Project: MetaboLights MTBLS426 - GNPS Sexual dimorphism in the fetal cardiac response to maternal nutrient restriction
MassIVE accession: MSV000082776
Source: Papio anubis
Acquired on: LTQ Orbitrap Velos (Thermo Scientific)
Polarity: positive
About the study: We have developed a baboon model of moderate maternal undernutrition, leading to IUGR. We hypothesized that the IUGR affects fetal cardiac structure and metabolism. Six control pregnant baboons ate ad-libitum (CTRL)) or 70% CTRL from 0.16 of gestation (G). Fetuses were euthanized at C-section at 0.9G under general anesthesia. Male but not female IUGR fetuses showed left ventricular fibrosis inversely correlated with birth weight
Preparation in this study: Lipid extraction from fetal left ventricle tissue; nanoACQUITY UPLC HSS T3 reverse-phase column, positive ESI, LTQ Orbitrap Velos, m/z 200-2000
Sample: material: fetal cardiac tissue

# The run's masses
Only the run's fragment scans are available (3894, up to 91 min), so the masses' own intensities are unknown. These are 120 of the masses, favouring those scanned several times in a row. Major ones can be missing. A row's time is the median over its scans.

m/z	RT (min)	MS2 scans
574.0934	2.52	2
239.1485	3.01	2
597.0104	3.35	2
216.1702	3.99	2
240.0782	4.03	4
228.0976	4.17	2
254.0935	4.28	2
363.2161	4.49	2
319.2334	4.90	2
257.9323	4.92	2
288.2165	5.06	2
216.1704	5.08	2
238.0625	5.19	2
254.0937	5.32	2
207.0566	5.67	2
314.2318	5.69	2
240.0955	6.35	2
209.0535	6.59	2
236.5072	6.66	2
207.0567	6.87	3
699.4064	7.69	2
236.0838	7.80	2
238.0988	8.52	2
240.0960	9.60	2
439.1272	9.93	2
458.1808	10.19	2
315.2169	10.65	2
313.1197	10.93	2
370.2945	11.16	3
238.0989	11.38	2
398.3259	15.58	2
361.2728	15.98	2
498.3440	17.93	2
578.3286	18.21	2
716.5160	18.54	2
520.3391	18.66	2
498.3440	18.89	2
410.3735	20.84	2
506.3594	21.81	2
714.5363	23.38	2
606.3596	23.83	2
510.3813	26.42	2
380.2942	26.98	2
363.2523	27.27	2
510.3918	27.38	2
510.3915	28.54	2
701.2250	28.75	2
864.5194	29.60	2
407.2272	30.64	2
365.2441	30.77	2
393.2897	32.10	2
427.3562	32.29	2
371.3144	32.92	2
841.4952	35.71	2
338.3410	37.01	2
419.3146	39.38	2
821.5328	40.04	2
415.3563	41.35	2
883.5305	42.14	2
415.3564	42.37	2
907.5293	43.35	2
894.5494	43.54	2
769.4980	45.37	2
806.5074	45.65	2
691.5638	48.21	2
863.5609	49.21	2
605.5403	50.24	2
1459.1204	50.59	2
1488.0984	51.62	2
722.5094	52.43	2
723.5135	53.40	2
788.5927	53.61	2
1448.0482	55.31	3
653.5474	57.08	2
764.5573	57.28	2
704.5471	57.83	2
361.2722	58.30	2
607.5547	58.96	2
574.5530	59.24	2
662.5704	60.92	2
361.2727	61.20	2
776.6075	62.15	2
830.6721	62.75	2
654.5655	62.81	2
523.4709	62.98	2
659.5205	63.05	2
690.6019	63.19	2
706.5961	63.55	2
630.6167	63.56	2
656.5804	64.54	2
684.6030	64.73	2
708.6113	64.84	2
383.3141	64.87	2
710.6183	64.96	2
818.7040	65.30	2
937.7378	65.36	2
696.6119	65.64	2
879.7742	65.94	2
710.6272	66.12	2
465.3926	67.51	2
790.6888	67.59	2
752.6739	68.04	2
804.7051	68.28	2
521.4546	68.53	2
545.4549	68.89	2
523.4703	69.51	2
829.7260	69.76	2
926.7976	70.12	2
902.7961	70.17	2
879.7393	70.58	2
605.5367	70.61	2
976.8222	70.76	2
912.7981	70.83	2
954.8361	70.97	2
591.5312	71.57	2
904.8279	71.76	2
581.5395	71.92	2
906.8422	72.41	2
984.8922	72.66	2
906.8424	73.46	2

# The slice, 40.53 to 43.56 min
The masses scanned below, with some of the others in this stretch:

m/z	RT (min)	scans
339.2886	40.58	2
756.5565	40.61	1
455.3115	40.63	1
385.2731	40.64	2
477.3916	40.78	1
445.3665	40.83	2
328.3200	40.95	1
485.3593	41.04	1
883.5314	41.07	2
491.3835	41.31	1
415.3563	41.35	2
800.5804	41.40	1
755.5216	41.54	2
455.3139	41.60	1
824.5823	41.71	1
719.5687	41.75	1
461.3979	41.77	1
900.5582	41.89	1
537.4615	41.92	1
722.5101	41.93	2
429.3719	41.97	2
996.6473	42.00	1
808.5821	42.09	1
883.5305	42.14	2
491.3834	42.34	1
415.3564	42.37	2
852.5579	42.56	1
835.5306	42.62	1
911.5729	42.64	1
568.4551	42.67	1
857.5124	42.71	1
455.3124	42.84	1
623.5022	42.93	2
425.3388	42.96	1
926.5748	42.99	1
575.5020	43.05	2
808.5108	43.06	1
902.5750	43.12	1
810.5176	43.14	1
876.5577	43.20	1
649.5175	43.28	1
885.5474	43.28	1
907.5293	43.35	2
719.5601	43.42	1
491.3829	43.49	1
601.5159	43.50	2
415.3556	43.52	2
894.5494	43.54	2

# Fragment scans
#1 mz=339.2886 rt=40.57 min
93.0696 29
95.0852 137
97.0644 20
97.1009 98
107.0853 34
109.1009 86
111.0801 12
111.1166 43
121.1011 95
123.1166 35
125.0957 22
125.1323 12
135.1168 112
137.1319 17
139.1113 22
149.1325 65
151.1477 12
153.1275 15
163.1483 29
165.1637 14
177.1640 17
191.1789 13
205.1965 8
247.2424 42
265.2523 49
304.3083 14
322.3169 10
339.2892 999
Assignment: The ion is C21H39O3+. Confidence 1.00.
Annotated peaks:
- 93.0696 C7H9+
- 95.0852 C7H11+
- 97.0644 C6H9O+
- 97.1009 C7H13+
- 107.0853 C8H11+
- 109.1009 C8H13+
- 111.0801 C7H11O+
- 111.1166 C8H15+
- 121.1011 C9H13+
- 123.1166 C9H15+
- 125.0957 C8H13O+
- 125.1323 C9H17+
- 135.1168 C10H15+
- 137.1319 C10H17+
- 139.1113 C9H15O+
- 149.1325 C11H17+ loss of C10H22O3
- 151.1477 C11H19+ loss of C10H20O3
- 153.1275 C10H17O+ loss of C11H22O2
- 163.1483 C12H19+ loss of C9H20O3
- 165.1637 C12H21+ loss of C9H18O3
- 177.1640 C13H21+ loss of C8H18O3
- 191.1789 C14H23+ loss of C7H16O3
- 247.2424 C18H31+ loss of C3H8O3
- 265.2523 C18H33O+ loss of C3H6O2
- 339.2892 C21H39O3+ precursor

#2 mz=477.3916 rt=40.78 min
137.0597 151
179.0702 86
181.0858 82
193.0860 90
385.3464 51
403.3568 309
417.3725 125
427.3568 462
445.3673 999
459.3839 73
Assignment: Likely formula C30H52O4 ([M+H]+, ion C30H53O4+). Confidence 0.83.
Annotated peaks:
- 137.0597 C8H9O2+
- 179.0702 C10H11O3+
- 181.0858 C10H13O3+
- 193.0860 C11H13O3+
- 385.3464 C27H45O+ loss of C3H8O3
- 403.3568 C27H47O2+ loss of C3H6O2
- 417.3725 C28H49O2+ loss of C2H4O2
- 427.3568 C29H47O2+
- 445.3673 C29H49O3+ loss of CH4O
- 459.3839 C30H51O3+ loss of H2O

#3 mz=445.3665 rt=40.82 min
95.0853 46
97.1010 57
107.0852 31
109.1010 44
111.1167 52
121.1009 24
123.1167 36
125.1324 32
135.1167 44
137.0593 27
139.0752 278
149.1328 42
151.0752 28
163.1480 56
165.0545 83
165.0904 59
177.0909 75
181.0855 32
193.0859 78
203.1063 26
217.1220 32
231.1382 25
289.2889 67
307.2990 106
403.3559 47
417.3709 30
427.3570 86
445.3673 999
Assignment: The ion is C29H49O3+. Confidence 0.91.
Annotated peaks:
- 95.0853 C7H11+
- 97.1010 C7H13+
- 107.0852 C8H11+
- 109.1010 C8H13+
- 111.1167 C8H15+
- 121.1009 C9H13+
- 123.1167 C9H15+
- 125.1324 C9H17+
- 135.1167 C10H15+
- 137.0593 C8H9O2+
- 139.0752 C8H11O2+
- 149.1328 C11H17+
- 151.0752 C9H11O2+
- 163.1480 C12H19+
- 165.0545 C9H9O3+
- 165.0904 C10H13O2+
- 177.0909 C11H13O2+
- 181.0855 C10H13O3+
- 193.0859 C11H13O3+
- 203.1063 C13H15O2+
- 217.1220 C14H17O2+
- 231.1382 C15H19O2+
- 289.2889 C21H37+ loss of C8H12O3
- 307.2990 C21H39O+ loss of C8H10O2
- 403.3559 C27H47O2+ loss of C2H2O
- 417.3709 C28H49O2+ loss of CO
- 427.3570 C29H47O2+ loss of H2O
- 445.3673 C29H49O3+ precursor

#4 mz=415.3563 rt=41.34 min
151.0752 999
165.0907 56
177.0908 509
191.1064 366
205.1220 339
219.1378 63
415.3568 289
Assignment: The ion is C28H47O2+. Confidence 0.99.
Annotated peaks:
- 151.0752 C9H11O2+
- 165.0907 C10H13O2+
- 177.0908 C11H13O2+
- 191.1064 C12H15O2+
- 205.1220 C13H17O2+
- 219.1378 C14H19O2+ loss of C14H28
- 415.3568 C28H47O2+ precursor

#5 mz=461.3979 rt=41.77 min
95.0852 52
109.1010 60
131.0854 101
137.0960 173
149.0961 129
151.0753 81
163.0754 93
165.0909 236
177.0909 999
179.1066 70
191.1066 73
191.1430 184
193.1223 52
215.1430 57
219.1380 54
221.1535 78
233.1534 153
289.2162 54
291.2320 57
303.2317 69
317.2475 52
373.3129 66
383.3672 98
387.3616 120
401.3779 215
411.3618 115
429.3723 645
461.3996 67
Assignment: Likely formula C30H52O3 ([M+H]+, ion C30H53O3+). Confidence 0.93.
Annotated peaks:
- 95.0852 C7H11+
- 109.1010 C8H13+
- 131.0854 C10H11+
- 137.0960 C9H13O+
- 149.0961 C10H13O+
- 151.0753 C9H11O2+
- 163.0754 C10H11O2+
- 165.0909 C10H13O2+
- 177.0909 C11H13O2+
- 179.1066 C11H15O2+
- 191.1066 C12H15O2+
- 191.1430 C13H19O+
- 193.1223 C12H17O2+
- 215.1430 C15H19O+
- 219.1380 C14H19O2+
- 221.1535 C14H21O2+
- 233.1534 C15H21O2+
- 289.2162 C19H29O2+ loss of C11H24O
- 291.2320 C19H31O2+ loss of C11H22O
- 303.2317 C20H31O2+ loss of C10H22O
- 317.2475 C21H33O2+ loss of C9H20O
- 383.3672 C28H47+ loss of C2H6O3
- 387.3616 C27H47O+ loss of C3H6O2
- 401.3779 C28H49O+ loss of C2H4O2
- 411.3618 C29H47O+
- 429.3723 C29H49O2+ loss of CH4O
- 461.3996 C30H53O3+ precursor
Candidates for C30H52O3 [M+H]+, with the chance of each:
- COC12OC(C)(CCCC(C)CCCC(C)CCCC(C)C)CCC1=C(C)C(=O)C(C)=C2C 14%
- COC(C)(CCCC(C)CCCC(C)CCCC(C)C)CCC1=C(C)C(=O)C(C)=C(C)C1=O 8%
- C=C1C(C)=C(C)C2(C(C)=O)OC(C)(CCCC(C)CCCC(C)CCCC(C)C)CCC12O 3%
- COCc1c(C)c2c(c(C)c1O)CCC(C)(CCCC(C)CCCC(C)CCCC(C)C)O2 3%
- not listed 72%

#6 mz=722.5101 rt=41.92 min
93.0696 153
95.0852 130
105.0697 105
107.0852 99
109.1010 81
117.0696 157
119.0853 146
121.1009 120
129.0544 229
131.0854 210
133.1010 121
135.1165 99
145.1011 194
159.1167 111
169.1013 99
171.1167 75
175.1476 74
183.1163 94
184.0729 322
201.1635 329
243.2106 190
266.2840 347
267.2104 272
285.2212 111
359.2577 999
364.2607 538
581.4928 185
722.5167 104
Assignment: The ion is C41H73NO7P+. Confidence 0.99. Likely class: Glycerophospholipids.
Annotated peaks:
- 93.0696 C7H9+
- 95.0852 C7H11+
- 105.0697 C8H9+
- 107.0852 C8H11+
- 109.1010 C8H13+
- 117.0696 C9H9+
- 119.0853 C9H11+
- 121.1009 C9H13+
- 129.0544 C6H9O3+
- 131.0854 C10H11+
- 133.1010 C10H13+
- 135.1165 C10H15+
- 145.1011 C11H13+
- 159.1167 C12H15+
- 169.1013 C13H13+
- 171.1167 C13H15+
- 175.1476 C13H19+
- 183.1163 C14H15+
- 184.0729 C5H15NO4P+
- 201.1635 C15H21+
- 243.2106 C18H27+
- 266.2840 C18H36N+
- 267.2104 C20H27+
- 285.2212 C20H29O+
- 359.2577 C23H35O3+
- 364.2607 C18H39NO4P+
- 581.4928 C39H65O3+ loss of C2H8NO4P
- 722.5167 C41H73NO7P+ precursor

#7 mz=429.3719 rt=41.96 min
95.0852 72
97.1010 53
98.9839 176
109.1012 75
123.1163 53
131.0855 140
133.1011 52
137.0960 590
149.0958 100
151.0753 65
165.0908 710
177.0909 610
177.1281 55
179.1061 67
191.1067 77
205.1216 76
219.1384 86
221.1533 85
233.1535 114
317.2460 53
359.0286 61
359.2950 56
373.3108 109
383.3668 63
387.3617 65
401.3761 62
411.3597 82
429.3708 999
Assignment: The ion is C29H49O2+. Confidence 0.97.
Annotated peaks:
- 95.0852 C7H11+
- 97.1010 C7H13+
- 109.1012 C8H13+
- 123.1163 C9H15+
- 131.0855 C10H11+
- 133.1011 C10H13+
- 137.0960 C9H13O+
- 149.0958 C10H13O+
- 151.0753 C9H11O2+
- 165.0908 C10H13O2+
- 177.0909 C11H13O2+
- 177.1281 C12H17O+
- 179.1061 C11H15O2+
- 191.1067 C12H15O2+
- 205.1216 C13H17O2+
- 219.1384 C14H19O2+
- 221.1533 C14H21O2+
- 233.1535 C15H21O2+ loss of C14H28
- 317.2460 C21H33O2+ loss of C8H16
- 359.2950 C24H39O2+ loss of C5H10
- 373.3108 C25H41O2+ loss of C4H8
- 383.3668 C28H47+ loss of CH2O2
- 387.3617 C27H47O+ loss of C2H2O
- 401.3761 C28H49O+ loss of CO
- 411.3597 C29H47O+ loss of H2O
- 429.3708 C29H49O2+ precursor

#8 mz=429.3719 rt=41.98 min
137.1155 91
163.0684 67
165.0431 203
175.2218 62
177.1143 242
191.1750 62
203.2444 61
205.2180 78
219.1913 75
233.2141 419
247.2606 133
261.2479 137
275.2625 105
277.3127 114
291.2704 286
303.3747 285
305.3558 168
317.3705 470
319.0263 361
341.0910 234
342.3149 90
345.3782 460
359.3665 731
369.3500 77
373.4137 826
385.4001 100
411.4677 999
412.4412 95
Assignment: The ion is C29H49O2+. A better scan would help confirm this. Some main peaks are unassigned, so the spectrum may be mixed.

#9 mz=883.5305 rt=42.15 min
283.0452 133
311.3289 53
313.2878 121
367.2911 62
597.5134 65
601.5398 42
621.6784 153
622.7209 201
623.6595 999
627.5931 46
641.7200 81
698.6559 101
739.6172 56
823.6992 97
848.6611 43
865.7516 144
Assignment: Ion formula probably C47H80O13P+. A better scan would help confirm this. Some main peaks are unassigned, so the spectrum may be mixed.

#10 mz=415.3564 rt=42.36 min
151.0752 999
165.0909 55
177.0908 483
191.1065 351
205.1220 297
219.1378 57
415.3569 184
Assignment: The ion is C28H47O2+. Confidence 0.99.
Annotated peaks:
- 151.0752 C9H11O2+
- 165.0909 C10H13O2+
- 177.0908 C11H13O2+
- 191.1065 C12H15O2+
- 205.1220 C13H17O2+
- 219.1378 C14H19O2+ loss of C14H28
- 415.3569 C28H47O2+ precursor

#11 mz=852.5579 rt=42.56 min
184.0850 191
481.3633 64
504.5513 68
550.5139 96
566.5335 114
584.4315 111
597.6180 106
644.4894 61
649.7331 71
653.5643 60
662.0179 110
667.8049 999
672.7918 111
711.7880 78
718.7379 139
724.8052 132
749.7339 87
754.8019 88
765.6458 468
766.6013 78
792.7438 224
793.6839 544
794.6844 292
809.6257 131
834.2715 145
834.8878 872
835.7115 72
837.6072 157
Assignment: Ion formula probably C43H83NO13P+. Some main peaks are unassigned, so the spectrum may be mixed.

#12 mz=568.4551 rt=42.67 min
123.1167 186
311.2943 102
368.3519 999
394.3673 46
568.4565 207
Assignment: Ion formula probably C33H62NO6+. Confidence 0.85.
Annotated peaks:
- 123.1167 C9H15+
- 311.2943 C20H39O2+
- 368.3519 C23H46NO2+
- 394.3673 C25H48NO2+ loss of C8H14O4
- 568.4565 C33H62NO6+ precursor

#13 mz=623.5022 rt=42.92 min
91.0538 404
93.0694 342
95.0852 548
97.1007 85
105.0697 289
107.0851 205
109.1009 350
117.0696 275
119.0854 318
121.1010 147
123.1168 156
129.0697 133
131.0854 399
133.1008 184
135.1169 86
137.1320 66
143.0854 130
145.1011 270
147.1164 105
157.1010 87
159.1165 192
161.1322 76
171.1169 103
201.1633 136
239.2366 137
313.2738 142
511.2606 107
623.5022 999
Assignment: Likely formula C41H68O5 ([M+H-H2O]+, ion C41H67O4+). Confidence 0.96. Likely class: Glycerolipids.
Annotated peaks:
- 91.0538 C7H7+
- 93.0694 C7H9+
- 95.0852 C7H11+
- 97.1007 C7H13+
- 105.0697 C8H9+
- 107.0851 C8H11+
- 109.1009 C8H13+
- 117.0696 C9H9+
- 119.0854 C9H11+
- 121.1010 C9H13+
- 123.1168 C9H15+
- 129.0697 C10H9+
- 131.0854 C10H11+
- 133.1008 C10H13+
- 135.1169 C10H15+
- 137.1320 C10H17+
- 143.0854 C11H11+
- 145.1011 C11H13+
- 147.1164 C11H15+
- 157.1010 C12H13+
- 159.1165 C12H15+
- 161.1322 C12H17+
- 171.1169 C13H15+
- 201.1633 C15H21+
- 239.2366 C16H31O+
- 313.2738 C19H37O3+
- 623.5022 C41H67O4+ precursor

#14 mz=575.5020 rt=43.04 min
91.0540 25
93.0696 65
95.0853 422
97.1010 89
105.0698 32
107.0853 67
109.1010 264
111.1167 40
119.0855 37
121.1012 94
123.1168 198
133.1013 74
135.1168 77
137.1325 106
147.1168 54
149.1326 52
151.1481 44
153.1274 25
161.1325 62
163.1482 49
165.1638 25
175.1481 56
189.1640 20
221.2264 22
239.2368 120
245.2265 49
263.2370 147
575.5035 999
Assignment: The ion is C37H67O4+. Confidence 0.99. Likely class: Glycerolipids.
Annotated peaks:
- 91.0540 C7H7+
- 93.0696 C7H9+
- 95.0853 C7H11+
- 97.1010 C7H13+
- 105.0698 C8H9+
- 107.0853 C8H11+
- 109.1010 C8H13+
- 111.1167 C8H15+
- 119.0855 C9H11+
- 121.1012 C9H13+
- 123.1168 C9H15+
- 133.1013 C10H13+
- 135.1168 C10H15+
- 137.1325 C10H17+
- 147.1168 C11H15+
- 149.1326 C11H17+
- 151.1481 C11H19+
- 153.1274 C10H17O+
- 161.1325 C12H17+
- 163.1482 C12H19+
- 165.1638 C12H21+
- 175.1481 C13H19+
- 189.1640 C14H21+
- 221.2264 C16H29+
- 239.2368 C16H31O+
- 245.2265 C18H29+
- 263.2370 C18H31O+
- 575.5035 C37H67O4+ precursor

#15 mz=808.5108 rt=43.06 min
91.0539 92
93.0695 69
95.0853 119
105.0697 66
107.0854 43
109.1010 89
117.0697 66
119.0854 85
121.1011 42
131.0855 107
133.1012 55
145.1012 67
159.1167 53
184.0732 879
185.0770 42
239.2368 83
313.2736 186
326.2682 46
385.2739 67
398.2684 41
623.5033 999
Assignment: Level 3: PS 38:6 | C44H74NO10P | [M+H]+. Only the total of carbons and double bonds is known.
Annotated peaks:
- 91.0539 C7H7+
- 93.0695 C7H9+
- 95.0853 C7H11+
- 105.0697 C8H9+
- 107.0854 C8H11+
- 109.1010 C8H13+
- 117.0697 C9H9+
- 119.0854 C9H11+
- 121.1011 C9H13+
- 131.0855 C10H11+
- 133.1012 C10H13+
- 145.1012 C11H13+
- 159.1167 C12H15+
- 239.2368 C16H31O+
- 313.2736 C19H37O3+
- 326.2682 C19H36NO3+
- 385.2739 C25H37O3+
- 398.2684 C25H36NO3+

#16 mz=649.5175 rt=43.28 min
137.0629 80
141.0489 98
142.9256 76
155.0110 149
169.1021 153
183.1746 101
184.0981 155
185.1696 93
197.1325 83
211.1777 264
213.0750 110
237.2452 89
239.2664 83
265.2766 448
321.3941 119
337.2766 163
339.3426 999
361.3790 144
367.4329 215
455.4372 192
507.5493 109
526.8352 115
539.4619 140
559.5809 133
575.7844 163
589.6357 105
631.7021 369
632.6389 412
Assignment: No confident match or formula.

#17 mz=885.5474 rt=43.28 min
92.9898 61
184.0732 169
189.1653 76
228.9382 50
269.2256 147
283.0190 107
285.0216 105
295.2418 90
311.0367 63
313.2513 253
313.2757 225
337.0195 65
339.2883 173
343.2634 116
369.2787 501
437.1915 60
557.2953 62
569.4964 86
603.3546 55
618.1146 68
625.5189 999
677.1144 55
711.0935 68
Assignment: Likely formula C47H81O13P ([M+H]+, ion C47H82O13P+). Confidence 0.96. Likely class: Glycerophospholipids.
Annotated peaks:
- 228.9382 C3H2O10P+
- 269.2256 C20H29+
- 285.0216 C4H14O12P+
- 295.2418 C22H31+
- 311.0367 C6H16O12P+
- 313.2513 C22H33O+
- 339.2883 C21H39O3+
- 343.2634 C23H35O2+
- 369.2787 C25H37O2+
- 603.3546 C34H51O9+

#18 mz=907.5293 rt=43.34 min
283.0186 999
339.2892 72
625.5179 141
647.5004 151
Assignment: Comes out with scan 17, and the two masses fit one molecule, C47H81O13P, as [M+H]+ there and [M+Na]+ here. The ion is then C47H81NaO13P+.
Annotated peaks:
- 283.0186 C6H13NaO9P+
- 339.2892 C21H39O3+

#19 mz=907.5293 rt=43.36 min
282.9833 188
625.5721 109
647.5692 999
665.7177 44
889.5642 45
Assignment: Elutes with scan 17, and the two masses fit one molecule, C47H81O13P, as [M+H]+ there and [M+Na]+ here. The ion is then C47H81NaO13P+.
Annotated peaks:
- 625.5721 C46H73+

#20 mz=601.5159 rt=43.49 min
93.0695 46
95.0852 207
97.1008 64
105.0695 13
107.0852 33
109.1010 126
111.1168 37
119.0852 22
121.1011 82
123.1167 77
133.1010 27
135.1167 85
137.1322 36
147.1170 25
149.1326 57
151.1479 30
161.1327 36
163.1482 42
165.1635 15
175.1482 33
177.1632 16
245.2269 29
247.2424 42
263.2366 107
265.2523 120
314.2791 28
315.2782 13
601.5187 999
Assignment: Likely formula C39H70O5 ([M+H-H2O]+, ion C39H69O4+). Confidence 0.83.
Annotated peaks:
- 93.0695 C7H9+
- 95.0852 C7H11+
- 97.1008 C7H13+
- 105.0695 C8H9+
- 107.0852 C8H11+
- 109.1010 C8H13+
- 111.1168 C8H15+
- 119.0852 C9H11+
- 121.1011 C9H13+
- 123.1167 C9H15+
- 133.1010 C10H13+
- 135.1167 C10H15+
- 137.1322 C10H17+
- 147.1170 C11H15+
- 149.1326 C11H17+
- 151.1479 C11H19+
- 161.1327 C12H17+
- 163.1482 C12H19+
- 165.1635 C12H21+
- 175.1482 C13H19+
- 177.1632 C13H21+
- 245.2269 C18H29+
- 247.2424 C18H31+
- 263.2366 C18H31O+
- 265.2523 C18H33O+
- 601.5187 C39H69O4+ precursor

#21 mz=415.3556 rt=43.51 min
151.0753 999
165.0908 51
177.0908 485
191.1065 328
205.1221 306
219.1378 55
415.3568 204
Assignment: The ion is C28H47O2+. Confidence 0.99.
Annotated peaks:
- 151.0753 C9H11O2+
- 165.0908 C10H13O2+
- 177.0908 C11H13O2+
- 191.1065 C12H15O2+
- 205.1221 C13H17O2+
- 219.1378 C14H19O2+ loss of C14H28
- 415.3568 C28H47O2+ precursor

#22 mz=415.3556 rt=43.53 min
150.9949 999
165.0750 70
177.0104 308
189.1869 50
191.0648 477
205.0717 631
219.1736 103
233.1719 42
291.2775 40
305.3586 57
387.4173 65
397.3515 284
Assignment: The ion is C28H47O2+. A better scan would help confirm this. Some main peaks are unassigned, so the spectrum may be mixed.

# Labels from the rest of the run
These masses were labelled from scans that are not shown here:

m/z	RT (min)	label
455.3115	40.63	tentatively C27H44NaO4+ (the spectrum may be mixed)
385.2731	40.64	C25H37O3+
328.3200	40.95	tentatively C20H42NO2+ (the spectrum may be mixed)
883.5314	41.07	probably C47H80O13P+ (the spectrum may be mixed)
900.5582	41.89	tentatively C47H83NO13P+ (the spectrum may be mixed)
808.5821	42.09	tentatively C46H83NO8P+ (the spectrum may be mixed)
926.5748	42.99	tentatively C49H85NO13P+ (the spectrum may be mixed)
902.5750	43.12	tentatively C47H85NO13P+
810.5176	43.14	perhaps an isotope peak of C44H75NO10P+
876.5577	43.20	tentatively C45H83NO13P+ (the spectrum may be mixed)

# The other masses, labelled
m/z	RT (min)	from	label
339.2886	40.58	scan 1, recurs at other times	C21H39O3+ (perhaps background, or a peak's tail)
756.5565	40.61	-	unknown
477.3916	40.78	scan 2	probably C30H52O4 [M+H]+
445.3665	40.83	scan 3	C29H49O3+
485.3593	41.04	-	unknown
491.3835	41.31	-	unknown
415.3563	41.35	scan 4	C28H47O2+
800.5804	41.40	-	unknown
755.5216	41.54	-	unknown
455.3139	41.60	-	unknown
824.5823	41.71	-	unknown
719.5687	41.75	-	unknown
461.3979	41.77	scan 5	probably C30H52O3 [M+H]+
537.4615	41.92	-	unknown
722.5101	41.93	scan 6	C41H73NO7P+
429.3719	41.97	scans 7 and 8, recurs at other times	C29H49O2+ (perhaps background, or a peak's tail)
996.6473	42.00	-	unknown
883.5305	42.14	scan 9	tentatively C47H80O13P+ (the spectrum may be mixed)
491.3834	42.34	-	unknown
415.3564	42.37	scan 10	C28H47O2+
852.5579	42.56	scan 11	tentatively C43H83NO13P+ (the spectrum may be mixed)
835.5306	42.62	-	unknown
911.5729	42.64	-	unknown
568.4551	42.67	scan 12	tentatively C33H62NO6+
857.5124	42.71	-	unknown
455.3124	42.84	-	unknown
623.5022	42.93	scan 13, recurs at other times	probably C41H68O5 [M+H-H2O]+ (perhaps background, or a peak's tail)
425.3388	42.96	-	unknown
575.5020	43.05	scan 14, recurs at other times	C37H67O4+ (perhaps background, or a peak's tail)
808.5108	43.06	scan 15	PS 38:6, C44H74NO10P [M+H]+
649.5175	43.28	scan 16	unknown
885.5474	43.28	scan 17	probably C47H81O13P [M+H]+
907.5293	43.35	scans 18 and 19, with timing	probably [M+Na]+ of the molecule that gives 885.5474 (C47H81O13P)
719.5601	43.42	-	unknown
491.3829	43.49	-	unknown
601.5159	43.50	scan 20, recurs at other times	probably C39H70O5 [M+H-H2O]+ (perhaps background, or a peak's tail)
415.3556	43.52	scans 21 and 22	C28H47O2+
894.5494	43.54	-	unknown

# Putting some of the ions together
- At 43.28 min, 2 masses probably come from one molecule, C47H81O13P: 885.5474 [M+H]+ and 907.5293 [M+Na]+.